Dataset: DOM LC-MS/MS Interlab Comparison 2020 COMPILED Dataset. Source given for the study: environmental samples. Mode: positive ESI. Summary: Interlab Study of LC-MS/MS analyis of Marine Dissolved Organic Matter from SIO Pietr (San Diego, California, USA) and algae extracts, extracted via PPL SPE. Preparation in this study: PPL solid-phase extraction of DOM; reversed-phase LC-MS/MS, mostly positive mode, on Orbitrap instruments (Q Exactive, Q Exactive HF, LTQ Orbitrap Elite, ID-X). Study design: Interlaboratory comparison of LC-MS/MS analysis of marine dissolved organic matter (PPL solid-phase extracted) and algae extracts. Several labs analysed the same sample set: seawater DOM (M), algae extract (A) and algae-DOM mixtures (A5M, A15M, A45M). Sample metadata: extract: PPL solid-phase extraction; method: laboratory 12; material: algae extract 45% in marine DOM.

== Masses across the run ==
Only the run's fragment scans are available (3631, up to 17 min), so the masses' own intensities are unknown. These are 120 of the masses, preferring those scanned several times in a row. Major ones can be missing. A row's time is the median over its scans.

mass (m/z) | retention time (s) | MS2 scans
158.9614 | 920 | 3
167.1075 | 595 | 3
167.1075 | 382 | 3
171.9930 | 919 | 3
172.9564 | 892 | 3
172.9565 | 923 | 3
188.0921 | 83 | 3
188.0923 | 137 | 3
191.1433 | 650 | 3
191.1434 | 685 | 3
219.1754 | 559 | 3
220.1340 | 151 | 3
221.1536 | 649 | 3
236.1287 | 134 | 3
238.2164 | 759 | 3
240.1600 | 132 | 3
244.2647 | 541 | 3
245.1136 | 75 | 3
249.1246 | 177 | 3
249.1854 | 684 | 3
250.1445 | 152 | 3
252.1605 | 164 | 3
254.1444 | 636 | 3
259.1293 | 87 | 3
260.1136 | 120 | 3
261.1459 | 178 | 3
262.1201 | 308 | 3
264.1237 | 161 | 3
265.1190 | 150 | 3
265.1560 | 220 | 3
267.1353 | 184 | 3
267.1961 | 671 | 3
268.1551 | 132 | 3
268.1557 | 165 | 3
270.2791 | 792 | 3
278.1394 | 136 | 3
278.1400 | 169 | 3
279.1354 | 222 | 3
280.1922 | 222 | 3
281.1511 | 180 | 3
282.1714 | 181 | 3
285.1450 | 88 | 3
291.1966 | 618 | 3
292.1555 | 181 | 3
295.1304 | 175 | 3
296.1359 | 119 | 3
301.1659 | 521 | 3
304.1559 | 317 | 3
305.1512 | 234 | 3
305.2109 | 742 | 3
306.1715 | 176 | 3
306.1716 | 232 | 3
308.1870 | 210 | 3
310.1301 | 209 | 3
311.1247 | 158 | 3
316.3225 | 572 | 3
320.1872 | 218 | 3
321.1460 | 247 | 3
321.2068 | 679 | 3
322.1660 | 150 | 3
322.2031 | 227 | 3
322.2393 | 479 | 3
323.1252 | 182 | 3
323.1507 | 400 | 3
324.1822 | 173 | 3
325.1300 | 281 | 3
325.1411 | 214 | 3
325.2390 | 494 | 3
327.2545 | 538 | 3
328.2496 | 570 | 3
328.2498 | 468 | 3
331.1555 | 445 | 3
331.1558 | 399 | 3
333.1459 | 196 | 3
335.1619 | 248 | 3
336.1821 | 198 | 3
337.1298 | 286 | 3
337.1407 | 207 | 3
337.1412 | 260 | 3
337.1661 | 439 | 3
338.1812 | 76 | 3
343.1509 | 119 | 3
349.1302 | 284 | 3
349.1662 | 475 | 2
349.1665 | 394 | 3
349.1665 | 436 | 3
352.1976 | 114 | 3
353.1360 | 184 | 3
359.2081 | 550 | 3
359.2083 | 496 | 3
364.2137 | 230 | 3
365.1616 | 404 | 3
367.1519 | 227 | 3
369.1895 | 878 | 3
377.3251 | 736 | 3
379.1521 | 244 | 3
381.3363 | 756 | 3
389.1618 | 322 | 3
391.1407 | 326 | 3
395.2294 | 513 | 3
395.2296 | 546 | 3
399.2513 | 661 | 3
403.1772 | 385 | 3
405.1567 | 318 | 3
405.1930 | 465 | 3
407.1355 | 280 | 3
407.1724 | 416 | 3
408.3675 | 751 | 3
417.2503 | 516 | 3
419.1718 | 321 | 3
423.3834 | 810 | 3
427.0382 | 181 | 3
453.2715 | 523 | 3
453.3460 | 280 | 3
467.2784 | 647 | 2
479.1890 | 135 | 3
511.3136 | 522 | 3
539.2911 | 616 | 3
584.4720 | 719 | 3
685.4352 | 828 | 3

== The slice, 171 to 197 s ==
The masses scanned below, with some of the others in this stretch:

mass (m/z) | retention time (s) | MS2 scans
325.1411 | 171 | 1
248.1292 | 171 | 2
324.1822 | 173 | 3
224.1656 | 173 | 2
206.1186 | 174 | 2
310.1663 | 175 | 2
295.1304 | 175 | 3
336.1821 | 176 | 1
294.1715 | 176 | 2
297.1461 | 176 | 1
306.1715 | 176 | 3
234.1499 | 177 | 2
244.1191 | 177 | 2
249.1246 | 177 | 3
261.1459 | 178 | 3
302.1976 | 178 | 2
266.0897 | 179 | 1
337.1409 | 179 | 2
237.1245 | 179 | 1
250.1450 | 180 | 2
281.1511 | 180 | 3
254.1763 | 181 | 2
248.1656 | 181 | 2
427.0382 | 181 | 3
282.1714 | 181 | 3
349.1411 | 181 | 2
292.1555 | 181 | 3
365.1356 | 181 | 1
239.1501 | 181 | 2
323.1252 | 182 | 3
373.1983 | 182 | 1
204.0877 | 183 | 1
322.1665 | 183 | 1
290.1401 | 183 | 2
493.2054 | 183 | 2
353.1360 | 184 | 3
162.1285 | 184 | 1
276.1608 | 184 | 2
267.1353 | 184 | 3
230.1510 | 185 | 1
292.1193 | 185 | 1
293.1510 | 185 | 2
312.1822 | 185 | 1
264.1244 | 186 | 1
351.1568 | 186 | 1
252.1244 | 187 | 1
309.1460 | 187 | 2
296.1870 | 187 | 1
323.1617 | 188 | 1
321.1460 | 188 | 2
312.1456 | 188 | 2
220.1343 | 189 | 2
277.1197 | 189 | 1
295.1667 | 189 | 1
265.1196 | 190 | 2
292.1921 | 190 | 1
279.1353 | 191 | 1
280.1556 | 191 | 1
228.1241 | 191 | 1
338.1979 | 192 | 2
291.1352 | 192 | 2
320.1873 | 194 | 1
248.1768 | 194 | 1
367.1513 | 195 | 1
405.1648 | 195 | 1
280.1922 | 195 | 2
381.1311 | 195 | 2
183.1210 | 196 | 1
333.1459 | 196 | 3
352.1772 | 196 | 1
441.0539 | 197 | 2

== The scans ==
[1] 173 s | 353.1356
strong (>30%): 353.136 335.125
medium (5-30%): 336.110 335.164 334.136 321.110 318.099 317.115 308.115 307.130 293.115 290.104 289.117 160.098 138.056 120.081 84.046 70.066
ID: Ion formula probably C16H21N2O7+. Confidence 0.82.
Annotated peaks:
70.066 C4H8N+
84.046 C4H6NO+
120.081 C8H10N+
138.056 C7H8NO2+
160.098 C7H14NO3+ (loss of C9H7NO4)
289.117 C12H19NO7+•
290.104 C15H16NO5+ (loss of CH5NO2)
293.115 C14H17N2O5+ (loss of C2H4O2)
307.130 C15H19N2O5+ (loss of CH2O2)
308.115 C15H18NO6+ (loss of CH3NO)
317.115 C16H17N2O5+ (loss of 2 H2O)
318.099 C16H16NO6+ (loss of H2O + NH3)
321.110 C15H17N2O6+ (loss of CH4O)
335.125 C16H19N2O6+ (loss of H2O)
336.110 C16H18NO7+ (loss of NH3)
353.136 precursor

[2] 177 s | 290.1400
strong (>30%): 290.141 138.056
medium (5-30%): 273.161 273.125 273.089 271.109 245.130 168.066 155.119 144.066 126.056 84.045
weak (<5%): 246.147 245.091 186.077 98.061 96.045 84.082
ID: The ion is C16H20NO4+. Confidence 0.98.
Annotated peaks:
84.045 C4H6NO+
84.082 C5H10N+
96.045 C5H6NO+ (loss of C11H14O3)
98.061 C5H8NO+ (loss of C11H12O3)
126.056 C6H8NO2+ (loss of C10H12O2)
138.056 C7H8NO2+ (loss of C9H12O2)
144.066 C6H10NO3+ (loss of C10H10O)
168.066 C8H10NO3+ (loss of C8H10O)
186.077 C8H12NO4+ (loss of C8H8)
290.141 precursor

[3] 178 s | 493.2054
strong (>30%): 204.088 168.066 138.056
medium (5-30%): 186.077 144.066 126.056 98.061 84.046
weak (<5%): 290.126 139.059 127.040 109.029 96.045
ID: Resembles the [M+H]+ spectrum of (NAG)(anNAM)-A (CC(=O)NC1C(OC2C3COC(O3)C(NC(C)=O)C2OC(C)C(=O)NC(C)C(=O)O)OC(CO)C(O)C1O, m/z 550.2243); the precursor differs by -C2H3NO. So [M+H]+ of C20H32N2O12. Treat the relationship as a lead only.
Annotated peaks:
84.046 C4H6NO+
98.061 C5H8NO+
126.056 C6H8NO2+
138.056 C7H8NO2+
144.066 C6H10NO3+
168.066 C8H10NO3+
186.077 C8H12NO4+
204.088 C8H14NO5+
290.126 C12H20NO7+

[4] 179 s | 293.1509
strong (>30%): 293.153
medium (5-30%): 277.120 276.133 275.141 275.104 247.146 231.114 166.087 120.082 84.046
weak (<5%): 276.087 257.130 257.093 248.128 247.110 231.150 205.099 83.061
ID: Ion formula probably C15H21N2O4+. Confidence 0.69.
Annotated peaks:
83.061 C4H7N2+
84.046 C4H6NO+
120.082 C8H10N+ (loss of C7H11NO4)
166.087 C9H12NO2+ (loss of C6H9NO2)
205.099 C11H13N2O2+ (loss of C4H8O2)
231.114 C13H15N2O2+ (loss of C2H6O2)
231.150 C14H19N2O+ (loss of CH2O3)
247.110 C13H15N2O3+ (loss of C2H6O)
247.146 C14H19N2O2+ (loss of CH2O2)
257.130 C15H17N2O2+ (loss of 2 H2O)
275.141 C15H19N2O3+ (loss of H2O)
277.120 C14H17N2O4+ (loss of CH4)
293.153 precursor

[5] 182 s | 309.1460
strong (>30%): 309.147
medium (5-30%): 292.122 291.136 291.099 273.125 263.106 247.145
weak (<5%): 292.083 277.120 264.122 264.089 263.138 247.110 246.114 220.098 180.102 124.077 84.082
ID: The ion is C15H21N2O5+. Confidence 0.99.
Annotated peaks:
84.082 C5H10N+
124.077 C7H10NO+ (loss of C8H11NO4)
180.102 C10H14NO2+ (loss of C5H7NO3)
220.098 C12H14NO3+ (loss of C3H7NO2)
246.114 C14H16NO3+ (loss of CH5NO2)
247.110 C13H15N2O3+ (loss of C2H6O2)
247.145 C14H19N2O2+ (loss of CH2O3)
263.106 C13H15N2O4+ (loss of C2H6O)
264.089 C13H14NO5+ (loss of C2H7N)
273.125 C15H17N2O3+ (loss of 2 H2O)
277.120 C14H17N2O4+ (loss of CH4O)
291.136 C15H19N2O4+ (loss of H2O)
309.147 precursor

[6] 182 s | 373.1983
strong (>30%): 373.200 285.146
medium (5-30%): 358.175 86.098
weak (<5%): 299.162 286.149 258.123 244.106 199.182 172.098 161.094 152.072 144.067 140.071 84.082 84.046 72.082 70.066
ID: Ion formula probably C17H29N2O7+. A better scan would help confirm this. Confidence 0.53.
Annotated peaks:
70.066 C4H8N+
72.082 C4H10N+
84.046 C4H6NO+
84.082 C5H10N+
86.098 C5H12N+
140.071 C7H10NO2+
144.067 C6H10NO3+
152.072 C8H10NO2+
172.098 C8H14NO3+
199.182 C11H23N2O+ (loss of C6H6O6)
285.146 C13H21N2O5+ (loss of C4H8O2)
299.162 C14H23N2O5+ (loss of C3H6O2)
358.175 C16H26N2O7+•
373.200 precursor

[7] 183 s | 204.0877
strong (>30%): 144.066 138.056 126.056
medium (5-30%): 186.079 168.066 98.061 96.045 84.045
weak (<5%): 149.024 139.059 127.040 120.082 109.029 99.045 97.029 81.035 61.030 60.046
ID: C8H15NO6, seen as [M+H-H2O]+. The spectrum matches N-acetylglucosamine, CC(O)=NC1C(O)OC(CO)C(O)C1O (MSI level 2). The isomer N-Acetyl-D-Mannosamine (CC(=O)NC(C=O)C(O)C(O)C(O)CO) fits about as well. (Organooxygen compounds).
Annotated peaks:
60.046 C2H6NO+ (loss of C6H8O4)
61.030 C2H5O2+ (loss of C6H9NO3)
81.035 C5H5O+ (loss of C3H9NO4)
84.045 C4H6NO+ (loss of C4H8O4)
96.045 C5H6NO+ (loss of C3H8O4)
97.029 C5H5O2+ (loss of C3H9NO3)
98.061 C5H8NO+ (loss of C3H6O4)
99.045 C5H7O2+ (loss of C3H7NO3)
109.029 C6H5O2+
126.056 C6H8NO2+ (loss of C2H6O3)
127.040 C6H7O3+ (loss of C2H7NO2)
138.056 C7H8NO2+
144.066 C6H10NO3+ (loss of C2H4O2)
168.066 C8H10NO3+ (loss of 2 H2O)

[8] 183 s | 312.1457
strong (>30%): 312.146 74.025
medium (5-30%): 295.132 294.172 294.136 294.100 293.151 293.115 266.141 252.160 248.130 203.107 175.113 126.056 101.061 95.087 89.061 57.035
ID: C15H22NO6+; most likely C15H21NO6 as [M+H]+. No structure assigned. Confidence 0.93.
Annotated peaks:
57.035 C3H5O+
74.025 C2H4NO2+
89.061 C4H9O2+
95.087 C7H11+
101.061 C5H9O2+
126.056 C6H8NO2+ (loss of C9H14O4)
175.113 C12H15O+ (loss of C3H7NO5)
203.107 C13H15O2+ (loss of C2H7NO4)
248.130 C14H18NO3+ (loss of CH2O2 + H2O)
266.141 C14H20NO4+ (loss of CH2O2)
294.136 C15H20NO5+ (loss of H2O)
312.146 precursor
Chance of each structure for C15H21NO6 [M+H]+:
Domoic acid, CC(=CC=CC(C)C(=O)O)C1CNC(C(=O)O)C1CC(=O)O, p=0.12
none of these, p=0.88

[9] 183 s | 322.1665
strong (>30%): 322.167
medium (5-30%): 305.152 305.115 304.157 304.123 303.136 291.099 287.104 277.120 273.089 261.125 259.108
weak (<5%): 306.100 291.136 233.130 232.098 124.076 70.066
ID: Ion formula probably C17H24NO5+. A better scan would help confirm this.

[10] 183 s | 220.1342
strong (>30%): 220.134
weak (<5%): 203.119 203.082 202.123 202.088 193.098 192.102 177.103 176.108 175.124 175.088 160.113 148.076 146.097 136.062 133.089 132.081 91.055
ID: C13H18NO2+; most likely C13H17NO2 as [M+H]+. No structure assigned. Confidence 0.76.
Annotated peaks:
91.055 C7H7+ (loss of C6H11NO2)
132.081 C9H10N+ (loss of C4H8O2)
146.097 C10H12N+ (loss of C3H6O2)
148.076 C9H10NO+ (loss of C4H8O)
160.113 C11H14N+ (loss of C2H4O2)
176.108 C11H14NO+ (loss of C2H4O)
192.102 C11H14NO2+ (loss of C2H4)
202.123 C13H16NO+ (loss of H2O)
220.134 precursor

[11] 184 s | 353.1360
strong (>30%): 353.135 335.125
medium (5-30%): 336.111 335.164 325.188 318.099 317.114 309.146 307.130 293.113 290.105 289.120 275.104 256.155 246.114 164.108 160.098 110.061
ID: The ion is C16H21N2O7+. Confidence 0.94.
Annotated peaks:
110.061 C6H8NO+
160.098 C7H14NO3+ (loss of C9H7NO4)
164.108 C10H14NO+ (loss of C6H7NO6)
246.114 C14H16NO3+ (loss of C2H5NO4)
275.104 C14H15N2O4+ (loss of C2H6O3)
289.120 C15H17N2O4+ (loss of CH2O2 + H2O)
290.105 C15H16NO5+ (loss of CH5NO2)
293.113 C14H17N2O5+ (loss of C2H4O2)
307.130 C15H19N2O5+ (loss of CH2O2)
309.146 C15H21N2O5+ (loss of CO2)
317.114 C16H17N2O5+ (loss of 2 H2O)
318.099 C16H16NO6+ (loss of H2O + NH3)
335.125 C16H19N2O6+ (loss of H2O)
336.111 C16H18NO7+ (loss of NH3)
353.135 precursor

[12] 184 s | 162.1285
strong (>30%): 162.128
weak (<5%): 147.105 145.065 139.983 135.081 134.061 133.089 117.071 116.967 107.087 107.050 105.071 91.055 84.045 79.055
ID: The ion is C11H16N+.

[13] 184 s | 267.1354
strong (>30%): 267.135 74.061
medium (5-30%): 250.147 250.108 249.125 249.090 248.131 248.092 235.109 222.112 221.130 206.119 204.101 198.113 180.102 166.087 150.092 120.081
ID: The ion is C13H19N2O4+. Confidence 1.00. Class: Carboxylic acids and derivatives.
Annotated peaks:
74.061 C3H8NO+ (loss of C10H11NO3)
120.081 C8H10N+ (loss of C5H9NO4)
150.092 C9H12NO+ (loss of C4H7NO3)
166.087 C9H12NO2+ (loss of C4H7NO2)
180.102 C10H14NO2+ (loss of C3H5NO2)
198.113 C10H16NO3+ (loss of C3H3NO)
206.119 C12H16NO2+ (loss of CH3NO2)
221.130 C12H17N2O2+ (loss of CH2O2)
235.109 C12H15N2O3+ (loss of CH4O)
249.125 C13H17N2O3+ (loss of H2O)
250.108 C13H16NO4+ (loss of NH3)
267.135 precursor

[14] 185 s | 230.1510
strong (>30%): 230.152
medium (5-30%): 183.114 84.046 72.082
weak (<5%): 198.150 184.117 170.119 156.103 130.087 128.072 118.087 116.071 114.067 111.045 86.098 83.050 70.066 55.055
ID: By mass alone: 156.103 C8H14NO2+, 128.072 C6H10NO2+, 118.087 C5H12NO2+, 116.071 C5H10NO2+, 111.045 C6H7O2+, 86.098 C5H12N+, 84.046 C4H6NO+, 83.050 C5H7O+, 72.082 C4H10N+, 70.066 C4H8N+, 55.055 C4H7+. Candidate ion formulas, none certain: C10H20N3O3+, score 0.32. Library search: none.

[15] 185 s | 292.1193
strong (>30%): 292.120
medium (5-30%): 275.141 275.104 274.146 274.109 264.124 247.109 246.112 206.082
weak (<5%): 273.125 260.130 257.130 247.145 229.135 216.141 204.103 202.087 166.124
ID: The ion is C15H18NO5+. A better scan would help confirm this.

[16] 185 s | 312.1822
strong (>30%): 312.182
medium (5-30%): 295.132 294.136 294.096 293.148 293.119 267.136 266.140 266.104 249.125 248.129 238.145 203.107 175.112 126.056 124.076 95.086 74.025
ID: Ion formula probably C16H26NO5+. Confidence 0.82.
Annotated peaks:
74.025 C2H4NO2+
95.086 C7H11+
124.076 C7H10NO+ (loss of C9H16O4)
126.056 C6H8NO2+ (loss of C10H18O3)
175.112 C12H15O+ (loss of C4H11NO4)
203.107 C13H15O2+
238.145 C13H20NO3+ (loss of C3H6O2)
248.129 C14H18NO3+
266.140 C14H20NO4+ (loss of C2H6O)
312.182 precursor

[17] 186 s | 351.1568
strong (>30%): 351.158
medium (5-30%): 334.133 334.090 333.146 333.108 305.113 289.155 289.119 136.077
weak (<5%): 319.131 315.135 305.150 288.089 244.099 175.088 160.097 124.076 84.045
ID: The ion is C17H23N2O6+. Confidence 0.99.
Annotated peaks:
84.045 C4H6NO+
124.076 C7H10NO+
136.077 C8H10NO+
160.097 C7H14NO3+ (loss of C10H9NO3)
175.088 C10H11N2O+ (loss of C7H12O5)
244.099 C14H14NO3+ (loss of C3H9NO3)
288.089 C15H14NO5+
289.119 C15H17N2O4+ (loss of C2H6O2)
289.155 C16H21N2O3+ (loss of CH2O3)
305.113 C15H17N2O5+ (loss of C2H6O)
305.150 C16H21N2O4+ (loss of CH2O2)
315.135 C17H19N2O4+ (loss of 2 H2O)
319.131 C16H19N2O5+ (loss of CH4O)
333.146 C17H21N2O5+ (loss of H2O)
351.158 precursor

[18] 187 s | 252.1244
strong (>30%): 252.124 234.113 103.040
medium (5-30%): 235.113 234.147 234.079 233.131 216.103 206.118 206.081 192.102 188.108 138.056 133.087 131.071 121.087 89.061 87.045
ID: C13H18NO4+; most likely C13H17NO4 as [M+H]+. No structure assigned. Confidence 0.97.
Annotated peaks:
87.045 C4H7O2+ (loss of C9H11NO2)
89.061 C4H9O2+ (loss of C9H9NO2)
103.040 C4H7O3+ (loss of C9H11NO)
131.071 C6H11O3+ (loss of C7H7NO)
138.056 C7H8NO2+ (loss of C6H10O2)
188.108 C12H14NO+ (loss of CH2O2 + H2O)
192.102 C11H14NO2+ (loss of C2H4O2)
206.081 C11H12NO3+ (loss of C2H6O)
206.118 C12H16NO2+ (loss of CH2O2)
216.103 C13H14NO2+ (loss of 2 H2O)
234.113 C13H16NO3+ (loss of H2O)
252.124 precursor

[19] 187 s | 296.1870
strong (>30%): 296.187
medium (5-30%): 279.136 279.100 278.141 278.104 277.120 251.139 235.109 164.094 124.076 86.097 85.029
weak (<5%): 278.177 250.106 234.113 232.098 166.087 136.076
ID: Ion formula probably C16H26NO4+.

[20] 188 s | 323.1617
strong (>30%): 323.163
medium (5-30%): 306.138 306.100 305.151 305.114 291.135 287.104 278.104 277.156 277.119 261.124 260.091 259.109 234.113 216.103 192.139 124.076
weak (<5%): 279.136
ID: C16H23N2O5+; most likely C16H22N2O5 as [M+H]+. No structure assigned. Confidence 0.93. Class: Carboxylic acids and derivatives. A better scan would help confirm this.
Annotated peaks:
124.076 C7H10NO+ (loss of C9H13NO4)
192.139 C12H18NO+ (loss of C4H5NO4)
216.103 C13H14NO2+ (loss of C3H9NO3)
234.113 C13H16NO3+ (loss of C3H7NO2)
259.109 C14H15N2O3+
261.124 C14H17N2O3+ (loss of C2H6O2)
277.119 C14H17N2O4+ (loss of C2H6O)
277.156 C15H21N2O3+ (loss of CH2O2)
278.104 C14H16NO5+ (loss of C2H7N)
279.136 C14H19N2O4+ (loss of C2H4O)
291.135 C15H19N2O4+ (loss of CH4O)
305.151 C16H21N2O4+ (loss of H2O)
323.163 precursor
Chance of each structure for C16H22N2O5 [M+H]+:
COC(=O)C(N)CCC(=O)NC(Cc1ccccc1)C(=O)OC (in silico), p=0.17
none of these, p=0.83

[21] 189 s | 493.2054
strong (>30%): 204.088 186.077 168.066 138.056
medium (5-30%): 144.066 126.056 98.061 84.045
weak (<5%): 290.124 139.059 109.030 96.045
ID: The ion is C20H33N2O12+. Confidence 1.00. Class: Organooxygen compounds.
Annotated peaks:
84.045 C4H6NO+
96.045 C5H6NO+
98.061 C5H8NO+
126.056 C6H8NO2+
138.056 C7H8NO2+
144.066 C6H10NO3+
168.066 C8H10NO3+
186.077 C8H12NO4+
204.088 C8H14NO5+

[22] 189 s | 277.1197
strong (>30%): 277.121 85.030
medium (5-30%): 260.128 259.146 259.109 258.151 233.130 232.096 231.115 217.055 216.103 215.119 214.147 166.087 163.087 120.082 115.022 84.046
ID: The ion is C14H17N2O4+. Confidence 0.98.
Annotated peaks:
84.046 C4H6NO+ (loss of C10H11NO3)
85.030 C4H5O2+ (loss of C10H12N2O2)
120.082 C8H10N+ (loss of C6H7NO4)
163.087 C9H11N2O+ (loss of C5H6O3)
166.087 C9H12NO2+ (loss of C5H5NO2)
215.119 C13H15N2O+ (loss of CH2O3)
216.103 C13H14NO2+ (loss of CH3NO2)
231.115 C13H15N2O2+ (loss of CH2O2)
233.130 C13H17N2O2+ (loss of CO2)
259.109 C14H15N2O3+ (loss of H2O)
277.121 precursor

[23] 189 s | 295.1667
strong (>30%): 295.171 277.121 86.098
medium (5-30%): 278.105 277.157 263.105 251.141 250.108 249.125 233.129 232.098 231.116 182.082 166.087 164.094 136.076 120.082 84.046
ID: Losses from the precursor: H2O to 277.157, C2H7N to 250.108, C2H6O to 249.125. By mass alone: 120.082 C8H10N+, 86.098 C5H12N+, 84.046 C4H6NO+. No confident formula. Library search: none.

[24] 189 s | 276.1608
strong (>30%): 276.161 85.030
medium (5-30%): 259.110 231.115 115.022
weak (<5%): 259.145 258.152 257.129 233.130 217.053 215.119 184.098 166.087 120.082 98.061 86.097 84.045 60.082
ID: Ion formula probably C16H22NO3+. Confidence 0.67.
Annotated peaks:
60.082 C3H10N+
84.045 C4H6NO+ (loss of C12H16O2)
85.030 C4H5O2+ (loss of C12H17NO)
86.097 C5H12N+ (loss of C11H10O3)
98.061 C5H8NO+ (loss of C11H14O2)
120.082 C8H10N+ (loss of C8H12O3)
166.087 C9H12NO2+ (loss of C7H10O)
184.098 C9H14NO3+ (loss of C7H8)
258.152 C16H20NO2+ (loss of H2O)
276.161 precursor

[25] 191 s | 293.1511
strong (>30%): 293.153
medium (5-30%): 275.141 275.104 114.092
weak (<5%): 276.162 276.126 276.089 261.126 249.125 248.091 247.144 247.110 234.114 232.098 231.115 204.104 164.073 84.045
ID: The ion is C15H21N2O4+. Confidence 1.00.
Annotated peaks:
84.045 C4H6NO+
114.092 C6H12NO+ (loss of C9H9NO3)
204.104 C12H14NO2+ (loss of C3H7NO2)
231.115 C13H15N2O2+ (loss of C2H6O2)
232.098 C13H14NO3+ (loss of C2H7NO)
234.114 C13H16NO3+ (loss of C2H5NO)
247.110 C13H15N2O3+ (loss of C2H6O)
247.144 C14H19N2O2+ (loss of CH2O2)
249.125 C13H17N2O3+ (loss of C2H4O)
261.126 C14H17N2O3+ (loss of CH4O)
275.141 C15H19N2O3+ (loss of H2O)
276.126 C15H18NO4+ (loss of NH3)
293.153 precursor

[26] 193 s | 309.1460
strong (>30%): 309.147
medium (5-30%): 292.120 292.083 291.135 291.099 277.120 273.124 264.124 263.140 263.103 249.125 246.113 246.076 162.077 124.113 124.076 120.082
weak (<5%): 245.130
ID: C15H21N2O5+; most likely C15H20N2O5 as [M+H]+. No structure assigned. Confidence 0.79.
Annotated peaks:
120.082 C8H10N+ (loss of C7H11NO5)
124.076 C7H10NO+ (loss of C8H11NO4)
124.113 C8H14N+ (loss of C7H7NO5)
162.077 C6H12NO4+ (loss of C9H9NO)
245.130 C14H17N2O2+ (loss of CH2O2 + H2O)
246.113 C14H16NO3+ (loss of CH5NO2)
249.125 C13H17N2O3+ (loss of C2H4O2)
263.103 C13H15N2O4+ (loss of C2H6O)
263.140 C14H19N2O3+ (loss of CH2O2)
264.124 C14H18NO4+ (loss of CH3NO)
273.124 C15H17N2O3+ (loss of 2 H2O)
277.120 C14H17N2O4+ (loss of CH4O)
291.135 C15H19N2O4+ (loss of H2O)
292.120 C15H18NO5+ (loss of NH3)
309.147 precursor

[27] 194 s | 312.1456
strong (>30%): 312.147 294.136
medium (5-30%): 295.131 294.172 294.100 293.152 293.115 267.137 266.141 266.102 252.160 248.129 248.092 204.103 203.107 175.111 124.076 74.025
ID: C15H22NO6+; most likely C15H21NO6 as [M+H]+. No structure assigned. Confidence 0.92.
Annotated peaks:
74.025 C2H4NO2+
124.076 C7H10NO+ (loss of C8H12O5)
203.107 C13H15O2+ (loss of C2H7NO4)
204.103 C12H14NO2+ (loss of C3H8O4)
248.092 C13H14NO4+
248.129 C14H18NO3+ (loss of CH2O2 + H2O)
266.141 C14H20NO4+ (loss of CH2O2)
294.136 C15H20NO5+ (loss of H2O)
312.147 precursor

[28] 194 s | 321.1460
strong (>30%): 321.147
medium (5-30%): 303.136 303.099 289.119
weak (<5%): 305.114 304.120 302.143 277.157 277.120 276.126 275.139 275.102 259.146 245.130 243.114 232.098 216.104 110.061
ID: The ion is C16H21N2O5+. Confidence 0.99.
Annotated peaks:
110.061 C6H8NO+
216.104 C13H14NO2+ (loss of C3H7NO3)
232.098 C13H14NO3+ (loss of C3H7NO2)
243.114 C14H15N2O2+ (loss of C2H6O3)
245.130 C14H17N2O2+ (loss of C2H4O3)
259.146 C15H19N2O2+ (loss of CH2O3)
275.139 C15H19N2O3+ (loss of CH2O2)
277.120 C14H17N2O4+ (loss of C2H4O)
277.157 C15H21N2O3+ (loss of CO2)
289.119 C15H17N2O4+ (loss of CH4O)
303.136 C16H19N2O4+ (loss of H2O)
304.120 C16H18NO5+ (loss of NH3)
305.114 C15H17N2O5+ (loss of CH4)
321.147 precursor

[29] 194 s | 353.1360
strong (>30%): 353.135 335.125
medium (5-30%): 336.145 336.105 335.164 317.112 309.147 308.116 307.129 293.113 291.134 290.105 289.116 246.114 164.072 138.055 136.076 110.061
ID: Ion formula probably C16H21N2O7+. Confidence 0.60.
Annotated peaks:
110.061 C6H8NO+
136.076 C8H10NO+
138.055 C7H8NO2+
164.072 C9H10NO2+ (loss of C7H11NO5)
246.114 C14H16NO3+ (loss of C2H5NO4)
289.116 C12H19NO7+•
290.105 C15H16NO5+ (loss of CH5NO2)
291.134 C15H19N2O4+ (loss of CH2O3)
307.129 C15H19N2O5+ (loss of CH2O2)
308.116 C15H18NO6+ (loss of CH3NO)
309.147 C15H21N2O5+ (loss of CO2)
335.125 C16H19N2O6+ (loss of H2O)
353.135 precursor

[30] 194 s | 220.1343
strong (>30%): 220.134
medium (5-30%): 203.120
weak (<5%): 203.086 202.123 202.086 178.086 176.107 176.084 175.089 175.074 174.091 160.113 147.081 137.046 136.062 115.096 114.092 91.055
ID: C13H18NO2+; most likely C13H17NO2 as [M+H]+. No structure assigned. Confidence 0.81.
Annotated peaks:
91.055 C7H7+ (loss of C6H11NO2)
114.092 C6H12NO+ (loss of C7H6O)
147.081 C10H11O+ (loss of C3H7NO)
160.113 C11H14N+ (loss of C2H4O2)
174.091 C11H12NO+ (loss of C2H6O)
176.084 C11H12O2+•
176.107 C11H14NO+ (loss of C2H4O)
178.086 C10H12NO2+ (loss of C3H6)
202.123 C13H16NO+ (loss of H2O)
220.134 precursor

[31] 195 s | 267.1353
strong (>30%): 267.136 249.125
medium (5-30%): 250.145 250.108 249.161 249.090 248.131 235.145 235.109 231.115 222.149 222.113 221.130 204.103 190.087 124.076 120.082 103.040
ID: The ion is C13H19N2O4+. Confidence 0.91.
Annotated peaks:
103.040 C4H7O3+ (loss of C9H12N2O)
120.082 C8H10N+ (loss of C5H9NO4)
124.076 C7H10NO+ (loss of C6H9NO3)
190.087 C11H12NO2+ (loss of C2H7NO2)
204.103 C12H14NO2+ (loss of CH5NO2)
221.130 C12H17N2O2+ (loss of CH2O2)
222.113 C12H16NO3+ (loss of CH3NO)
231.115 C13H15N2O2+ (loss of 2 H2O)
235.109 C12H15N2O3+ (loss of CH4O)
249.125 C13H17N2O3+ (loss of H2O)
250.108 C13H16NO4+ (loss of NH3)
267.136 precursor

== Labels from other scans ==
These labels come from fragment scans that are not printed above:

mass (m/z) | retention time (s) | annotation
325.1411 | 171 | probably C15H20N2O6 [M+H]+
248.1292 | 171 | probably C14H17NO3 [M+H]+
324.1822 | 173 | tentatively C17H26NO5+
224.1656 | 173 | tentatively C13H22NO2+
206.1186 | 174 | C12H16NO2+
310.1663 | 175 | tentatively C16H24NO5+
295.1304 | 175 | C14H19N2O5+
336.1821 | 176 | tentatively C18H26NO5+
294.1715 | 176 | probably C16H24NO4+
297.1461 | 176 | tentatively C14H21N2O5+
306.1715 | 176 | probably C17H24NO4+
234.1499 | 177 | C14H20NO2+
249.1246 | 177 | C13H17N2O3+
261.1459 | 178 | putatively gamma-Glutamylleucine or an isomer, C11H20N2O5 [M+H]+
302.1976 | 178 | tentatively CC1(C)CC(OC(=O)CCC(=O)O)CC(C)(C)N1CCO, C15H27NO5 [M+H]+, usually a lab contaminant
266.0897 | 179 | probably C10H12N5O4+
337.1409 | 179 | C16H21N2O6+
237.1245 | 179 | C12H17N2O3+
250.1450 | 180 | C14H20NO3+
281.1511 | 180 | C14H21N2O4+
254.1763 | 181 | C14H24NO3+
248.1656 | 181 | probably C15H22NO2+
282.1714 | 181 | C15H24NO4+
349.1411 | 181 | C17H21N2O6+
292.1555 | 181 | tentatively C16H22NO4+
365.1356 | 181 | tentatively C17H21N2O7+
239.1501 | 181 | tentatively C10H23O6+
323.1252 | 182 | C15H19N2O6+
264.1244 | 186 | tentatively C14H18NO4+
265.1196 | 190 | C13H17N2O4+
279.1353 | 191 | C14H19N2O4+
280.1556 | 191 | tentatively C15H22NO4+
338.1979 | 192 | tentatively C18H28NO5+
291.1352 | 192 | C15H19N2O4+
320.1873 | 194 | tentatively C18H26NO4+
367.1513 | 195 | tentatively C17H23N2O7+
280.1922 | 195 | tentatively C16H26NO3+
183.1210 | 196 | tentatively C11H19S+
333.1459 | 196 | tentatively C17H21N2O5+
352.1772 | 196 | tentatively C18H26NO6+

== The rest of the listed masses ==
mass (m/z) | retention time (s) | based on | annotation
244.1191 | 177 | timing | probably [M+H-NH3]+ of the molecule that gives 261.1459 (putatively gamma-Glutamylleucine or an isomer)
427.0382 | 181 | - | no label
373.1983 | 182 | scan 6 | tentatively C17H29N2O7+
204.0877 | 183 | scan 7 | putatively N-acetylglucosamine or an isomer, C8H15NO6 [M+H-H2O]+
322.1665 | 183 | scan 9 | tentatively C17H24NO5+
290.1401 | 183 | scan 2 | C16H20NO4+
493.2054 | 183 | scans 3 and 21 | probably C20H32N2O12 [M+H]+
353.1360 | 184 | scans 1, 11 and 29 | tentatively C16H21N2O7+
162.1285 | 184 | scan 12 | probably C11H16N+
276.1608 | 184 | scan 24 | tentatively C16H22NO3+
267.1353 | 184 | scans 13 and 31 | C13H19N2O4+
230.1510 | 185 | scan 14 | no label
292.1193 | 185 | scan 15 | probably C15H18NO5+
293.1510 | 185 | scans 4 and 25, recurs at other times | tentatively C15H21N2O4+ (perhaps background, or a peak's tail)
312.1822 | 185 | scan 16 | tentatively C16H26NO5+
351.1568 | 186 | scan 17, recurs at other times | C17H23N2O6+ (perhaps background, or a peak's tail)
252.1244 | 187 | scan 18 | probably C13H17NO4 [M+H]+
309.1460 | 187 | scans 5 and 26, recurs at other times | probably C15H20N2O5 [M+H]+ (perhaps background, or a peak's tail)
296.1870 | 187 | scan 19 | tentatively C16H26NO4+
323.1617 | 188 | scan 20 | probably C16H22N2O5 [M+H]+
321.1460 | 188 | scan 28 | C16H21N2O5+
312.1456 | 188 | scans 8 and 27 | probably C15H21NO6 [M+H]+
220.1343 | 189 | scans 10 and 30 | probably C13H17NO2 [M+H]+
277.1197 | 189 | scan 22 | C14H17N2O4+
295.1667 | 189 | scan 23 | no label
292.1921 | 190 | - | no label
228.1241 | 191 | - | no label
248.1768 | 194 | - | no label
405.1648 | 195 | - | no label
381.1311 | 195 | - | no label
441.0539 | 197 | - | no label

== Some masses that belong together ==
- At 178 s, 2 masses probably come from one molecule, putatively gamma-Glutamylleucine or an isomer (C11H20N2O5): 261.1459 [M+H]+ and 244.1191 [M+H-NH3]+.